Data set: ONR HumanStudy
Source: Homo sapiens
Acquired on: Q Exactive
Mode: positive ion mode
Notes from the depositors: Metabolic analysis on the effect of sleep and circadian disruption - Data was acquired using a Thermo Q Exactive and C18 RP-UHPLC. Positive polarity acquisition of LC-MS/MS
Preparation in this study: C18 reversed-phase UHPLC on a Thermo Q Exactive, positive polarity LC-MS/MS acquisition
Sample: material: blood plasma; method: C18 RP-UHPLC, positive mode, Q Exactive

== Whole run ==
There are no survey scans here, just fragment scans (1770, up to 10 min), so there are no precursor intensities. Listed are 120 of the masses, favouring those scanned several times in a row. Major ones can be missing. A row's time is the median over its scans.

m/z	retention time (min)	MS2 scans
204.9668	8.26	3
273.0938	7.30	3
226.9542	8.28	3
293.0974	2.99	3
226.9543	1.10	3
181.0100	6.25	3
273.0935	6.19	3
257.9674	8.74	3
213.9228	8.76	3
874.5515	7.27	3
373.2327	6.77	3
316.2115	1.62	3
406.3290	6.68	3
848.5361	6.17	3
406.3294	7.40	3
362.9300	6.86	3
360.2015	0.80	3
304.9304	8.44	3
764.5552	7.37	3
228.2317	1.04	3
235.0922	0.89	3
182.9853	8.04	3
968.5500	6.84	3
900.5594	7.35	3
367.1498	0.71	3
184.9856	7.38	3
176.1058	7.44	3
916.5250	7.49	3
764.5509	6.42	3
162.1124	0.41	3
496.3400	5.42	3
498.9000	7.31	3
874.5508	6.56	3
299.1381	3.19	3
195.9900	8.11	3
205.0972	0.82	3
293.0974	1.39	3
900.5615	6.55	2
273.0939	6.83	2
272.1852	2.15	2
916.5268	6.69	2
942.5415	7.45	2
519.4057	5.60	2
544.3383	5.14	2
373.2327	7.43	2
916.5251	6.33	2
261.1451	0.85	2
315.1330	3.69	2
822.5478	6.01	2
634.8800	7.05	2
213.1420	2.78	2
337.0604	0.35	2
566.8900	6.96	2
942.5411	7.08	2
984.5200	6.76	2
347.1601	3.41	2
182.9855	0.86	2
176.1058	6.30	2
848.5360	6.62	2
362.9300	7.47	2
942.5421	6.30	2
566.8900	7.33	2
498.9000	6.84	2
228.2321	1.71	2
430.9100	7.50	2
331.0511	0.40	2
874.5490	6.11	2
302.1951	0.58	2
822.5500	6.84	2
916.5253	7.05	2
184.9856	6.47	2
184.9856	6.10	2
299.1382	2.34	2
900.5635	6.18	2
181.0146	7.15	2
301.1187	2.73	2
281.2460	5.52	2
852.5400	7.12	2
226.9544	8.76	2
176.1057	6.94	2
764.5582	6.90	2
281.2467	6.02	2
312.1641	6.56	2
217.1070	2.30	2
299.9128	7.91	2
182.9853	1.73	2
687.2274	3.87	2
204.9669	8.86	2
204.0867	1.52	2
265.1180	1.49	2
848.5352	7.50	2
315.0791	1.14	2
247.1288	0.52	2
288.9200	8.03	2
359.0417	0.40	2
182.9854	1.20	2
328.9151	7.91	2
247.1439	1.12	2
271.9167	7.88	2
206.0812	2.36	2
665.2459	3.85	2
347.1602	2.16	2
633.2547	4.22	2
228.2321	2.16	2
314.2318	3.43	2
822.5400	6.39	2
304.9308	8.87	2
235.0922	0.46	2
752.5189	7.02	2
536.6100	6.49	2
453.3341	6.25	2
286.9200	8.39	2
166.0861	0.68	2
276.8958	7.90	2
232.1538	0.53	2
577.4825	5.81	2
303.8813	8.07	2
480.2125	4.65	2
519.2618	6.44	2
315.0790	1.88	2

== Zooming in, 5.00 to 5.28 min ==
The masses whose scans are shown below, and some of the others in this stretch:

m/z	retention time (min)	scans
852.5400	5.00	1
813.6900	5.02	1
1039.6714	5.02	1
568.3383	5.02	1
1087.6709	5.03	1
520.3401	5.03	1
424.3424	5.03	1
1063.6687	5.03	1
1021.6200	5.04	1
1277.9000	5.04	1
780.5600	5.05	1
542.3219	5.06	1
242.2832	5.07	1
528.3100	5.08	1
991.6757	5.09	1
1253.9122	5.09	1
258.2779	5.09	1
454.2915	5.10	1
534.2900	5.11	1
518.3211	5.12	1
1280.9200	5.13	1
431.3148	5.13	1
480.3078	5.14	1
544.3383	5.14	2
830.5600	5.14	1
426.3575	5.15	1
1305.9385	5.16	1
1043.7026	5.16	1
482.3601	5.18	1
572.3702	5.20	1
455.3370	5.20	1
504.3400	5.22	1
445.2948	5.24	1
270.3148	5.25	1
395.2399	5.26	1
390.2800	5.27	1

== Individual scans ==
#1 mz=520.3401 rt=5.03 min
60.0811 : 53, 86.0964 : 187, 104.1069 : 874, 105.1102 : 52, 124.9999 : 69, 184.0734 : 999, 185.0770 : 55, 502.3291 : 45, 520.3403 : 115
lysophosphatidylcholine; LPC 18:2; C26H50NO7P; [M+H]+.
Peak assignments: 520.3403 C26H51NO7P+ precursor; 502.3291 C26H49NO6P+ loss of H2O; 184.0734 C5H15NO4P+; 124.9999 C2H6O4P+; 104.1069 C5H14NO+; 86.0964 C5H12N+; 60.0811 C3H10N+

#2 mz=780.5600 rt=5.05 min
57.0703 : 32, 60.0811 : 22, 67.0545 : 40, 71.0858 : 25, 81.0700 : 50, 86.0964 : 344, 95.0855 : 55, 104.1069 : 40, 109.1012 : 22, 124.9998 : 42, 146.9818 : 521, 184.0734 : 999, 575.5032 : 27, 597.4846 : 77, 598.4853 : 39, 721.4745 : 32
Probably PC 36:5, C44H78NO8P, as [M+H]+. Estimated probability 0.81.
Peak assignments: 184.0734 C5H15NO4P+; 124.9998 C2H6O4P+; 95.0855 C7H11+; 86.0964 C5H12N+; 81.0700 C6H9+; 67.0545 C5H7+

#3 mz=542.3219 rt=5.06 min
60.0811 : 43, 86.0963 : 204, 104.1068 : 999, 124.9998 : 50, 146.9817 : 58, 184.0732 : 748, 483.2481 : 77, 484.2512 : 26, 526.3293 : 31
Appears at about the same time as scan 1, and the two masses fit one molecule, C26H50NO7P, as [M+H]+ there and [M+Na]+ here. From this scan alone: Probably LPC 20:5, C28H48NO7P, as [M+H]+. Estimated probability 0.80.
Peak assignments: 483.2481 C25H40O7P+ loss of C3H9N; 184.0732 C5H15NO4P+; 124.9998 C2H6O4P+; 104.1068 C5H14NO+; 86.0963 C5H12N+; 60.0811 C3H10N+

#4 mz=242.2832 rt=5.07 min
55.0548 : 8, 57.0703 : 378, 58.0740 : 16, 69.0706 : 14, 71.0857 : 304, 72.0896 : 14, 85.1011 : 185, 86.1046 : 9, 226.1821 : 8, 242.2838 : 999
Composition C16H36N+; not identified further. Estimated probability 1.00. Likely class: Organonitrogen compounds.
Peak assignments: 242.2838 C16H36N+ precursor; 85.1011 C6H13+; 71.0857 C5H11+; 57.0703 C4H9+

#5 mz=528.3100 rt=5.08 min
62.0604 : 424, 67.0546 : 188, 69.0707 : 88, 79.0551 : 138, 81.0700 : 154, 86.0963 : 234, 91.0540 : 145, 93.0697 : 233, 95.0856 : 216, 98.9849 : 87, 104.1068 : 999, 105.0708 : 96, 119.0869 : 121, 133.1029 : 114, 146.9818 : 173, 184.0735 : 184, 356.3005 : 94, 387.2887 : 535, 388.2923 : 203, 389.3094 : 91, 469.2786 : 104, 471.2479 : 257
Ion formula probably C27H47NO7P+. Estimated probability 0.65.
Peak assignments: 471.2479 C24H40O7P+ loss of C3H7N; 387.2887 C25H39O3+; 184.0735 C5H15NO4P+; 105.0708 C8H9+; 104.1068 C5H14NO+; 98.9849 H4O4P+; 95.0856 C7H11+; 93.0697 C7H9+; 91.0540 C7H7+; 86.0963 C5H12N+; 81.0700 C6H9+; 79.0551 C6H7+; 69.0707 C5H9+; 67.0546 C5H7+; 62.0604 C2H8NO+

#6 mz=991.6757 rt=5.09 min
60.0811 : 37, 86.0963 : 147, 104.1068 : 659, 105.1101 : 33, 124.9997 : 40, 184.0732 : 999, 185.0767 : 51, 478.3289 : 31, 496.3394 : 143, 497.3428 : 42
Composition C48H101N2O14P2+; not identified further. Estimated probability 0.98. Likely class: Glycerophospholipids.
Peak assignments: 184.0732 C5H15NO4P+; 124.9997 C2H6O4P+; 104.1068 C5H14NO+; 86.0963 C5H12N+

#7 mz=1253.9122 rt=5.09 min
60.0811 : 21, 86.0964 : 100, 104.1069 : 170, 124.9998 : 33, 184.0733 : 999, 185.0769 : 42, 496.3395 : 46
Fragments with one fitting formula: 104.1069 C5H14NO+, 86.0964 C5H12N+. No confident formula. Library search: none.

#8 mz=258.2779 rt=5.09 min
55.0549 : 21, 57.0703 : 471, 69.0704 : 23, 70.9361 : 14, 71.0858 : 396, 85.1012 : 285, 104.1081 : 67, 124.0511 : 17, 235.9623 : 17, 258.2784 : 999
Composition C16H36NO+; not identified further. Estimated probability 1.00.
Peak assignments: 258.2784 C16H36NO+ precursor; 85.1012 C6H13+; 71.0858 C5H11+; 69.0704 C5H9+; 57.0703 C4H9+; 55.0549 C4H7+

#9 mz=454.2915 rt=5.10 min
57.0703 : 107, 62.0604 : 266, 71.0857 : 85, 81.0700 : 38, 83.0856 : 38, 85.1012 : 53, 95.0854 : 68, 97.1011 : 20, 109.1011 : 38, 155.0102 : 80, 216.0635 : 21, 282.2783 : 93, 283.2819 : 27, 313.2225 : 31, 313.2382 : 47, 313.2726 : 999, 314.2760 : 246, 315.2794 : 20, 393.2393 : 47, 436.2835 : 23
lysophosphatidylethanolamine; LPE 16:0; C21H44NO7P; [M+H]+.
Peak assignments: 393.2393 C19H38O6P+ loss of C2H7NO; 313.2726 C19H37O3+; 313.2382 C18H33O4+; 282.2783 C18H36NO+; 155.0102 C3H8O5P+; 95.0854 C7H11+; 85.1012 C6H13+; 71.0857 C5H11+; 62.0604 C2H8NO+; 57.0703 C4H9+

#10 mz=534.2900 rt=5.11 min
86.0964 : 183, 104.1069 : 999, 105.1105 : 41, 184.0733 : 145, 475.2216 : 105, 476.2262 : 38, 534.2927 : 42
Fragments with one fitting formula: 104.1069 C5H14NO+, 86.0964 C5H12N+. No confident formula. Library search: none.

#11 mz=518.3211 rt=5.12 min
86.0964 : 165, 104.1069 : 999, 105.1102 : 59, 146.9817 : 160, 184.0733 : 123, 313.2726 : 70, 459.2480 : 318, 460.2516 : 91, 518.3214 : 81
C24H50NO7P, seen as [M+Na]+: LPC 16:0.
Peak assignments: 518.3214 C24H50NNaO7P+ precursor; 459.2480 C21H41NaO7P+ loss of C3H9N; 313.2726 C19H37O3+; 146.9817 C2H5NaO4P+; 104.1069 C5H14NO+; 86.0964 C5H12N+

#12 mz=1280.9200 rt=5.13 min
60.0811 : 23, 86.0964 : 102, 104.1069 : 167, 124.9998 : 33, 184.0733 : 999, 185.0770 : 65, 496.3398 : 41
Fragments with one fitting formula: 104.1069 C5H14NO+, 86.0964 C5H12N+. No confident formula. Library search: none.

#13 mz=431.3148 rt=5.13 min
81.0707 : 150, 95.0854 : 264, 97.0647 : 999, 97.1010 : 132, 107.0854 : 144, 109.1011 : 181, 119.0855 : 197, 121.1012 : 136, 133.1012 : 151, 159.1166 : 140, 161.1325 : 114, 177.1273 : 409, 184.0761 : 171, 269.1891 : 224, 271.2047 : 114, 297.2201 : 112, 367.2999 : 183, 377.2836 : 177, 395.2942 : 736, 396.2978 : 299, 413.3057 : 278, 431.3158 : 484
[M+H]+ of C27H42O4; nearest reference CC(CCCC(C)C1CCC2C3C(O)CC4=CC(=O)CCC4(C)C3CCC12C)C(=O)O, or a close isomer.
Peak assignments: 431.3158 C27H43O4+ precursor; 413.3057 C27H41O3+ loss of H2O; 395.2942 C27H39O2+ loss of 2 H2O; 377.2836 C27H37O+ loss of 3 H2O; 367.2999 C26H39O+ loss of CH2O2 + H2O; 297.2201 C21H29O+; 271.2047 C19H27O+; 269.1891 C19H25O+; 177.1273 C12H17O+; 159.1166 C12H15+; 133.1012 C10H13+; 121.1012 C9H13+; 119.0855 C9H11+; 109.1011 C8H13+; 107.0854 C8H11+; 97.0647 C6H9O+; 95.0854 C7H11+; 81.0707 C6H9+

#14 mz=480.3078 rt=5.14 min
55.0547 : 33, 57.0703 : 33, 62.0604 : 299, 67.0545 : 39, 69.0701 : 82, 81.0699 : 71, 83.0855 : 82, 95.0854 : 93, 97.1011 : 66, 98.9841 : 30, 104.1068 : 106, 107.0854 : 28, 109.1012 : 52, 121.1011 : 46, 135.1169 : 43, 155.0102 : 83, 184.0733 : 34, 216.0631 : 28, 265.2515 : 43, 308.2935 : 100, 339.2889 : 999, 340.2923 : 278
[M+H]+ of LPE 18:1, C23H46NO7P (rule-based lipid annotation).
Peak assignments: 339.2889 C21H39O3+; 308.2935 C20H38NO+; 265.2515 C18H33O+; 155.0102 C3H8O5P+; 135.1169 C10H15+; 121.1011 C9H13+; 109.1012 C8H13+; 97.1011 C7H13+; 95.0854 C7H11+; 83.0855 C6H11+; 81.0699 C6H9+; 69.0701 C5H9+; 62.0604 C2H8NO+

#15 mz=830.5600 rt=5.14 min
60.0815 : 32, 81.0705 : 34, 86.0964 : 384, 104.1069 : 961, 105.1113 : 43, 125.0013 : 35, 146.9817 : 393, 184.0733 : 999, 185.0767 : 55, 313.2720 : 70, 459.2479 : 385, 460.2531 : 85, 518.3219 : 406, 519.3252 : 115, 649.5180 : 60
Ion formula probably C46H82NNaO8P+. Estimated probability 0.58. Likely class: Glycerophospholipids.
Peak assignments: 313.2720 C19H37O3+; 146.9817 C2H5NaO4P+; 104.1069 C5H14NO+; 86.0964 C5H12N+

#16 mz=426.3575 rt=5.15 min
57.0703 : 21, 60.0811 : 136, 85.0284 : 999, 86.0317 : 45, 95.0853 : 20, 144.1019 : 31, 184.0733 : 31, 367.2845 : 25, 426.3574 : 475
Composition C25H48NO4+; not identified further. Estimated probability 1.00. Likely class: Fatty Acyls.
Peak assignments: 426.3574 C25H48NO4+ precursor; 85.0284 C4H5O2+; 60.0811 C3H10N+

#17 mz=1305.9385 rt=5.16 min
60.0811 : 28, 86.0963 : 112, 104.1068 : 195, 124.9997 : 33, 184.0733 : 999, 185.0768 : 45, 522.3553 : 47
Fragments with one fitting formula: 104.1068 C5H14NO+, 86.0963 C5H12N+. No confident formula. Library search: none.

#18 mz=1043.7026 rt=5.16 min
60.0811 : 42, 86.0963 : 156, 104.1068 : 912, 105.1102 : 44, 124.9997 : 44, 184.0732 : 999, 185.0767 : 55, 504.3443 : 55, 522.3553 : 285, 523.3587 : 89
Composition C52H105N2O14P2+; not identified further. Estimated probability 0.99. Likely class: Glycerophospholipids.
Peak assignments: 184.0732 C5H15NO4P+; 124.9997 C2H6O4P+; 104.1068 C5H14NO+; 86.0963 C5H12N+; 60.0811 C3H10N+

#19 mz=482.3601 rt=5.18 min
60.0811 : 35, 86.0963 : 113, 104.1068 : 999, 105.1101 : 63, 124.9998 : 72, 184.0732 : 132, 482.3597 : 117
C24H52NO6P, seen as [M+H]+: LPC O-16:0. Compound class: ether lysophosphatidylcholine.
Peak assignments: 482.3597 C24H53NO6P+ precursor; 184.0732 C5H15NO4P+; 124.9998 C2H6O4P+; 104.1068 C5H14NO+; 86.0963 C5H12N+; 60.0811 C3H10N+

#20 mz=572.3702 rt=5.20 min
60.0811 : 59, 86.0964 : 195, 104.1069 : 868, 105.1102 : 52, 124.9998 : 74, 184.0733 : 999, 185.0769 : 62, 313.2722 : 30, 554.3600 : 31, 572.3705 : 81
[M+H]+ of LPC 22:4, C30H54NO7P (rule-based lipid annotation).
Peak assignments: 572.3705 C30H55NO7P+ precursor; 184.0733 C5H15NO4P+; 124.9998 C2H6O4P+; 104.1069 C5H14NO+; 86.0964 C5H12N+; 60.0811 C3H10N+

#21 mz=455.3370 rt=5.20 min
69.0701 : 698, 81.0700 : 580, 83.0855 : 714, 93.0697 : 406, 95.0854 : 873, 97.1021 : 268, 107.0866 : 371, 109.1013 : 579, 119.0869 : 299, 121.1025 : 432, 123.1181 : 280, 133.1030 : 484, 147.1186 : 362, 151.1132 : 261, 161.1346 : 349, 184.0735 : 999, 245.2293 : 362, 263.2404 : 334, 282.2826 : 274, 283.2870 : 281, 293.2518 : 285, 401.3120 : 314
Fragments with one fitting formula: 109.1013 C8H13+, 97.1021 C7H13+, 95.0854 C7H11+, 93.0697 C7H9+, 83.0855 C6H11+, 81.0700 C6H9+, 69.0701 C5H9+. No confident formula. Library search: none.

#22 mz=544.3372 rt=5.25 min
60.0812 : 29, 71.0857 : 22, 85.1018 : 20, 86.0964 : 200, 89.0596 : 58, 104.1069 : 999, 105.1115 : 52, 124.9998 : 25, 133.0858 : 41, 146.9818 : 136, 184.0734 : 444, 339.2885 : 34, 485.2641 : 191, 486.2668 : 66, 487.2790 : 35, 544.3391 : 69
[M+Na]+ of C26H52NO7P. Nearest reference: LPC 18:1; the fit is partial. (lysophosphatidylcholine).
Peak assignments: 544.3391 C26H52NNaO7P+ precursor; 485.2641 C23H43NaO7P+ loss of C3H9N; 146.9818 C2H5NaO4P+; 104.1069 C5H14NO+; 86.0964 C5H12N+

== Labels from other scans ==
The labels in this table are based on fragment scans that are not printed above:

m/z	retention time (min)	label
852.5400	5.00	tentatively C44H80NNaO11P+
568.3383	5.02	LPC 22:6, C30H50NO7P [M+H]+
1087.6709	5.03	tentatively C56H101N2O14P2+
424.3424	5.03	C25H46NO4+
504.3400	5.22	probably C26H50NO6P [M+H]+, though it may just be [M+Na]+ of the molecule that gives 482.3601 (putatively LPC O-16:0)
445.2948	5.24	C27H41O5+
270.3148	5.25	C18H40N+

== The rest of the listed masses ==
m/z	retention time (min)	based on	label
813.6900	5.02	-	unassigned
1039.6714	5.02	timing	probably [2M+H]+ of the molecule that gives 520.3401 (LPC 18:2)
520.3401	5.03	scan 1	LPC 18:2, C26H50NO7P [M+H]+
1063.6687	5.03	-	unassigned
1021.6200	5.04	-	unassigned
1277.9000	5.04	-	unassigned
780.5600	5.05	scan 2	likely PC 36:5, C44H78NO8P [M+H]+
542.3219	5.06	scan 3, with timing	likely LPC 20:5, C28H48NO7P [M+H]+, though it may just be [M+Na]+ of the molecule that gives 520.3401 (LPC 18:2)
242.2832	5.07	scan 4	C16H36N+
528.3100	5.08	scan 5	tentatively C27H47NO7P+
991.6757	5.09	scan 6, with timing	probably [2M+H]+ of the molecule that gives 518.3211 (putatively LPC 16:0)
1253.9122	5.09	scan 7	unassigned
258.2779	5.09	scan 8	C16H36NO+
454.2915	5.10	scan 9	LPE 16:0, C21H44NO7P [M+H]+
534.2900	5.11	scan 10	unassigned
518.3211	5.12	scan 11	putatively LPC 16:0, C24H50NO7P [M+Na]+
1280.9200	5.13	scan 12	unassigned
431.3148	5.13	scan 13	tentatively CC(CCCC(C)C1CCC2C3C(O)CC4=CC(=O)CCC4(C)C3CCC12C)C(=O)O or an isomer, C27H42O4 [M+H]+
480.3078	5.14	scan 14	LPE 18:1, C23H46NO7P [M+H]+
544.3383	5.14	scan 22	tentatively LPC 18:1 or an isomer, C26H52NO7P [M+Na]+
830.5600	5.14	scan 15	tentatively C46H82NNaO8P+
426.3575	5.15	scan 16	C25H48NO4+
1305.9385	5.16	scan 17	unassigned
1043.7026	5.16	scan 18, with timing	probably [2M+H]+ of the molecule that gives 544.3383 (tentatively LPC 18:1 or an isomer)
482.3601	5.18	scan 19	putatively LPC O-16:0, C24H52NO6P [M+H]+
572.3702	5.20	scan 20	LPC 22:4, C30H54NO7P [M+H]+
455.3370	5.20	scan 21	unassigned
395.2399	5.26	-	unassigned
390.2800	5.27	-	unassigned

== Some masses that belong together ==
- At 5.03 min, 2 masses probably come from one molecule, LPC 18:2 (C26H50NO7P): 520.3401 [M+H]+ and 1039.6714 [2M+H]+.
- At 5.12 min, 2 masses probably come from one molecule, putatively LPC 16:0 (C24H50NO7P): 518.3211 [M+Na]+ and 991.6757 [2M+H]+.
- At 5.14 min, 2 masses probably come from one molecule, tentatively LPC 18:1 or an isomer (C26H52NO7P): 544.3383 [M+Na]+ and 1043.7026 [2M+H]+.